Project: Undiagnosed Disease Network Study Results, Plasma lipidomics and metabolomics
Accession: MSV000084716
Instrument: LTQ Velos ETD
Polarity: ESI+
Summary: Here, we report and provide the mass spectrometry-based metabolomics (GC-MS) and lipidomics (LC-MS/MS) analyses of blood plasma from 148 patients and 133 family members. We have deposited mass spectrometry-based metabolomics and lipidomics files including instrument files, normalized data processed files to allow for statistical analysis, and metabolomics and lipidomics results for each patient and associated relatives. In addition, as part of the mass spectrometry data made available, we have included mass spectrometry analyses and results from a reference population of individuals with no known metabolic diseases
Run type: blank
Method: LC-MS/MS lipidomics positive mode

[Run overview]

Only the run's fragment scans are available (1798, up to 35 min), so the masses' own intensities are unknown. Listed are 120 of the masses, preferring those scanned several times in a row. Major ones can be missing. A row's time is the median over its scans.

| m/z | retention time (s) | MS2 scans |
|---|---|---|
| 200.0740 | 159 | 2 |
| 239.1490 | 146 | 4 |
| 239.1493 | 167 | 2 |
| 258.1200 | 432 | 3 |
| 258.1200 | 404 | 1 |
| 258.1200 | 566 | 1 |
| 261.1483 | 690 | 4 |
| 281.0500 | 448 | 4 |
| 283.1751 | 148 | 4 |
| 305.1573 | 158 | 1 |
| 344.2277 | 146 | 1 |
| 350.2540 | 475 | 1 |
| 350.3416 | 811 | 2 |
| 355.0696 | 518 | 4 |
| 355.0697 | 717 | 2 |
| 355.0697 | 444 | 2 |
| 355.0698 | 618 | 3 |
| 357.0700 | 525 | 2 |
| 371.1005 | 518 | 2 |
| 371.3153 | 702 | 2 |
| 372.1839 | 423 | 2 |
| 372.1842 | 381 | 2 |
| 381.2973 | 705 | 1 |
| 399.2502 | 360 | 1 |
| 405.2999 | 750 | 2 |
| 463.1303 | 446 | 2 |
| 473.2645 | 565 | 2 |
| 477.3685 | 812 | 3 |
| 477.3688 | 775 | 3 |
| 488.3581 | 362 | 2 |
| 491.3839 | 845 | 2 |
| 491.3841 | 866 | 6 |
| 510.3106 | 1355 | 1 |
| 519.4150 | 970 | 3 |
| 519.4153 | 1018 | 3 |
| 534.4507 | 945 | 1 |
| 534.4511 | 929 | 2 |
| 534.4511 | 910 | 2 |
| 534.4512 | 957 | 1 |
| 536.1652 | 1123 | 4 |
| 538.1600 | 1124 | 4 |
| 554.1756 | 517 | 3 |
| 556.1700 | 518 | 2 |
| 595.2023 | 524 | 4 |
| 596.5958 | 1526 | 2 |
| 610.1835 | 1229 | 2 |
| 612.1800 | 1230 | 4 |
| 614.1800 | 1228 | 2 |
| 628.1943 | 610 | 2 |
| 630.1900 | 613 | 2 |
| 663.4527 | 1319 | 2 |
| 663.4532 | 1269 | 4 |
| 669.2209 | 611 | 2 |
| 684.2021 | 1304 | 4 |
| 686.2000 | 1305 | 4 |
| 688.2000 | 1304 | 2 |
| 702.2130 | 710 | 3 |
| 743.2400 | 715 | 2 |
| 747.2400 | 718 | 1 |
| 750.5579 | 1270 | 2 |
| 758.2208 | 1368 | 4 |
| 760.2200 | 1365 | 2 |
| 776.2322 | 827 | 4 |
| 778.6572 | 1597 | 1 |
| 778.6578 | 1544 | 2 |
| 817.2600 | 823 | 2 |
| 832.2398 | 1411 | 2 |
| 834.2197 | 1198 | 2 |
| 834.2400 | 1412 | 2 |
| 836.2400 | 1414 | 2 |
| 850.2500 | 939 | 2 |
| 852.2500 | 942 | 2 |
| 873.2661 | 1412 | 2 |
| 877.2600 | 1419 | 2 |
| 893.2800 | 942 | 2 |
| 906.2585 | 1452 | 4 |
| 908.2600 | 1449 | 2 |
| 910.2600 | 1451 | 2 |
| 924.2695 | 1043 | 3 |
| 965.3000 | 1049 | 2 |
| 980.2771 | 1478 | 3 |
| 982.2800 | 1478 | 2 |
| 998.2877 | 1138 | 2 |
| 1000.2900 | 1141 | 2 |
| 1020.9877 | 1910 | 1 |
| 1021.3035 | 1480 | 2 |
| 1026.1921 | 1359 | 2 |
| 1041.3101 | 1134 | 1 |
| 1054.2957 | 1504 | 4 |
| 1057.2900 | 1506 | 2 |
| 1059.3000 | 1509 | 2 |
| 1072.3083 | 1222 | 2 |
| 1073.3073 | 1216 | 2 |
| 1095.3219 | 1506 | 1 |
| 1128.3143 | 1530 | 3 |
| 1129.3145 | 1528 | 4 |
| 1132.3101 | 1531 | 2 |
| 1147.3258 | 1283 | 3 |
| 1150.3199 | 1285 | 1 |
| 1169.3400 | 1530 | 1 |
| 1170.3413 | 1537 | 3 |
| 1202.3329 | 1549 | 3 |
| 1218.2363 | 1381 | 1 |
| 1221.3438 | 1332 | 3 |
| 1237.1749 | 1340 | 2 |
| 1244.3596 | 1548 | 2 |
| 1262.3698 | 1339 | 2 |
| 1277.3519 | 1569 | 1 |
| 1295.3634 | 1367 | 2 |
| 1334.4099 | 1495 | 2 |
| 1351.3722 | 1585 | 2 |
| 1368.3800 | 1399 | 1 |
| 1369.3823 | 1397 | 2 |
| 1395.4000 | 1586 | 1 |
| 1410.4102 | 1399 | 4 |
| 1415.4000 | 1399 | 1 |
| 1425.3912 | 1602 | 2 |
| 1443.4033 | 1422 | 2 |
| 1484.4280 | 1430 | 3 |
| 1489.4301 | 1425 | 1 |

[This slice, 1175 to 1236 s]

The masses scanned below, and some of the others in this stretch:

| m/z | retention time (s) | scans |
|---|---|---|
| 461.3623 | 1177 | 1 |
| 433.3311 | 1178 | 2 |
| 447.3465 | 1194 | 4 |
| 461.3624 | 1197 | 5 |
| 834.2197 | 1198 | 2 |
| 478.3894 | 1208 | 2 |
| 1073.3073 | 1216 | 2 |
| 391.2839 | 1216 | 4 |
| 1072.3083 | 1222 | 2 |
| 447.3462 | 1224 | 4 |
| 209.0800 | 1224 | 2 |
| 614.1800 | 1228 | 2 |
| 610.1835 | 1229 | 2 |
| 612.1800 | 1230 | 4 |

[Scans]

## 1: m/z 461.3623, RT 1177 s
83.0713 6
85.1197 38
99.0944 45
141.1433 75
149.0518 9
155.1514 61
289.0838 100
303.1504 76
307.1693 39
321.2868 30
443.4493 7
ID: Ion formula probably C29H49O4+. A better scan would help confirm this. Some main peaks are unassigned, so the spectrum may be mixed.

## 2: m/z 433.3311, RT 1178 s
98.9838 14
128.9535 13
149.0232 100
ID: Ion formula probably C27H45O4+.
Ranked candidates for C27H44O4 [M+H]+:
16% 2-O-decyl 1-O-nonyl benzene-1,2-dicarboxylate, CCCCCCCCCCOC(=O)c1ccccc1C(=O)OCCCCCCCCC
84% something else
Assigned peaks:
m/z 149.0232 C8H5O3+

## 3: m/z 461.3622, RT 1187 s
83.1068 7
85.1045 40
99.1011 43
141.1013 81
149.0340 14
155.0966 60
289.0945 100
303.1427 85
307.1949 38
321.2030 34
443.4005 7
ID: Ion formula probably C29H49O4+. A better scan would help confirm this. Some main peaks are unassigned, so the spectrum may be mixed.

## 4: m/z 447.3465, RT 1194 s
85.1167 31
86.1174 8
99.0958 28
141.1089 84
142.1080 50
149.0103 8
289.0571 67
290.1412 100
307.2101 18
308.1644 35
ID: Ion formula probably C28H47O4+. A better scan would help confirm this. Some main peaks are unassigned, so the spectrum may be mixed.

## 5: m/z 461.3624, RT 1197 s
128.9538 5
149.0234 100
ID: C29H49O4+; most likely C29H48O4 as [M+H]+. No structure assigned. Likely class: Benzene and substituted derivatives.
Ranked candidates for C29H48O4 [M+H]+:
16% 1-O-decyl 2-O-undecyl benzene-1,2-dicarboxylate, CCCCCCCCCCCOC(=O)c1ccccc1C(=O)OCCCCCCCCCC
10% 2-henicosoxycarbonylbenzoic acid, CCCCCCCCCCCCCCCCCCCCCOC(=O)c1ccccc1C(=O)O
3% 2-O-heptan-2-yl 1-O-tetradecyl benzene-1,2-dicarboxylate, CCCCCCCCCCCCCCOC(=O)c1ccccc1C(=O)OC(C)CCCCC
71% something else
Assigned peaks:
m/z 149.0234 C8H5O3+

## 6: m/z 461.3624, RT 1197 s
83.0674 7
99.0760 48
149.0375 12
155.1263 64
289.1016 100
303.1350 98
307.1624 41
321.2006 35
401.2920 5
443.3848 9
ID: Composition C29H49O4+; not identified further. A better scan would help confirm this. Some main peaks are unassigned, so the spectrum may be mixed.

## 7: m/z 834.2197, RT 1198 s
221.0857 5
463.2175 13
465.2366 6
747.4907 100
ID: Likely siloxane background ion. A better scan would help confirm this.

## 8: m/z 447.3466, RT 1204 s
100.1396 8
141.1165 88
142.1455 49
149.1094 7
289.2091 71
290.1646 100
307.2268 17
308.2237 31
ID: Ion formula probably C28H47O4+. A better scan would help confirm this. Some main peaks are unassigned, so the spectrum may be mixed.

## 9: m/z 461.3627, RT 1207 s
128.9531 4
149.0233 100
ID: C29H49O4+; most likely C29H48O4 as [M+H]+. No structure assigned. Likely class: Benzene and substituted derivatives.
Ranked candidates for C29H48O4 [M+H]+:
25% 1-O-decyl 2-O-undecyl benzene-1,2-dicarboxylate, CCCCCCCCCCCOC(=O)c1ccccc1C(=O)OCCCCCCCCCC
4% CCCCCCCCCCCCCCOC(=O)c1ccccc1C(=O)OC(C(C)C)C(C)C
3% 2-O-heptan-2-yl 1-O-tetradecyl benzene-1,2-dicarboxylate, CCCCCCCCCCCCCCOC(=O)c1ccccc1C(=O)OC(C)CCCCC
3% 1-O-decyl 2-O-(9-methyldecyl) benzene-1,2-dicarboxylate, CCCCCCCCCCOC(=O)c1ccccc1C(=O)OCCCCCCCCC(C)C
65% something else
Assigned peaks:
m/z 149.0233 C8H5O3+

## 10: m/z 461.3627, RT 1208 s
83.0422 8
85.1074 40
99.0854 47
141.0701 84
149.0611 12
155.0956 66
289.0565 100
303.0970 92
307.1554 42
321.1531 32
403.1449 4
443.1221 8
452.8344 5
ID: Composition C29H49O4+; not identified further. A better scan would help confirm this. Some main peaks are unassigned, so the spectrum may be mixed.

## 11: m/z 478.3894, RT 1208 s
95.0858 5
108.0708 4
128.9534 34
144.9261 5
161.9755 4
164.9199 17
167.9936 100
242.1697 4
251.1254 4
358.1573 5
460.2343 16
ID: Ion formula probably C29H52NO4+. Another ion of the same compound would help confirm this. Some main peaks are unassigned, so the spectrum may be mixed.

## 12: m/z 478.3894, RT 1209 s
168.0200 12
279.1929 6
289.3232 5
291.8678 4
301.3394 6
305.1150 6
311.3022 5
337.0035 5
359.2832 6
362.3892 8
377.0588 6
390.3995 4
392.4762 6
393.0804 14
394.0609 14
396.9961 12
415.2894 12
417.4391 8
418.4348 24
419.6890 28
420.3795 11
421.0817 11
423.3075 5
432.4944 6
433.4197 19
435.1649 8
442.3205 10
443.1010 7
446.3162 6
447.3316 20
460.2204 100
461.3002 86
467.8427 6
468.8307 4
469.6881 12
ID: Ion formula probably C29H52NO4+. Another ion of the same compound would help confirm this. Some main peaks are unassigned, so the spectrum may be mixed.

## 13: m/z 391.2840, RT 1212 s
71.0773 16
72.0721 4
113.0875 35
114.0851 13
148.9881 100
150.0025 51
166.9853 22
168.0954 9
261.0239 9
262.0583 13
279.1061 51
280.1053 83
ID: Ion formula probably C24H39O4+. A better scan would help confirm this. Some main peaks are unassigned, so the spectrum may be mixed.

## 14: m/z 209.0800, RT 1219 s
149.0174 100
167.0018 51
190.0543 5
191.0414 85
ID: Ion formula probably C11H13O4+. A better scan would help confirm this. Some main peaks are unassigned, so the spectrum may be mixed.

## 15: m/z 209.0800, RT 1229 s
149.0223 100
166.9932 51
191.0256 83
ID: C11H13O4+; most likely C11H12O4 as [M+H]+. No structure assigned. Some main peaks are unassigned, so the spectrum may be mixed.

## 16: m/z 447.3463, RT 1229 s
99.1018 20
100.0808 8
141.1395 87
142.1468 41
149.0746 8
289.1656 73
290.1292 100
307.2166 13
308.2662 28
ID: Ion formula probably C28H47O4+. A better scan would help confirm this. Some main peaks are unassigned, so the spectrum may be mixed.

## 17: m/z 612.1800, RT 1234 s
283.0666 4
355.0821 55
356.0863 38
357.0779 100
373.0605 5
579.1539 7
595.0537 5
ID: Likely siloxane background ion. A better scan would help confirm this.

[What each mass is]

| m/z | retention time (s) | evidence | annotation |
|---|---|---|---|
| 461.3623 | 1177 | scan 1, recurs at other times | tentatively C29H49O4+ (the spectrum may be mixed) (perhaps background, or a peak's tail) |
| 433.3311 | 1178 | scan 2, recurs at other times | tentatively C27H45O4+ (perhaps background, or a peak's tail) |
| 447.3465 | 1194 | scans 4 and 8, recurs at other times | tentatively C28H47O4+ (the spectrum may be mixed) (perhaps background, or a peak's tail) |
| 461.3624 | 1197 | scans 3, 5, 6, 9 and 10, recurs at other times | probably C29H48O4 [M+H]+ (perhaps background, or a peak's tail) |
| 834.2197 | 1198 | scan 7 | probably a siloxane background ion |
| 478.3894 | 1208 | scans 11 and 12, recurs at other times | tentatively C29H52NO4+ (the spectrum may be mixed) (perhaps background, or a peak's tail) |
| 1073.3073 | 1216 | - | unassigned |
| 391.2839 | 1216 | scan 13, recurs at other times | tentatively C24H39O4+ (the spectrum may be mixed) (perhaps background, or a peak's tail) |
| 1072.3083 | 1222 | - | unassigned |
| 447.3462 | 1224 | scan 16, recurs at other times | tentatively C28H47O4+ (the spectrum may be mixed) (perhaps background, or a peak's tail) |
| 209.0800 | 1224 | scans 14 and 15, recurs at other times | probably C11H12O4 [M+H]+ (the spectrum may be mixed) (perhaps background, or a peak's tail) |
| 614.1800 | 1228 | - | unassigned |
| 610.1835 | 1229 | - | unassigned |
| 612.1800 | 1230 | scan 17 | probably a siloxane background ion |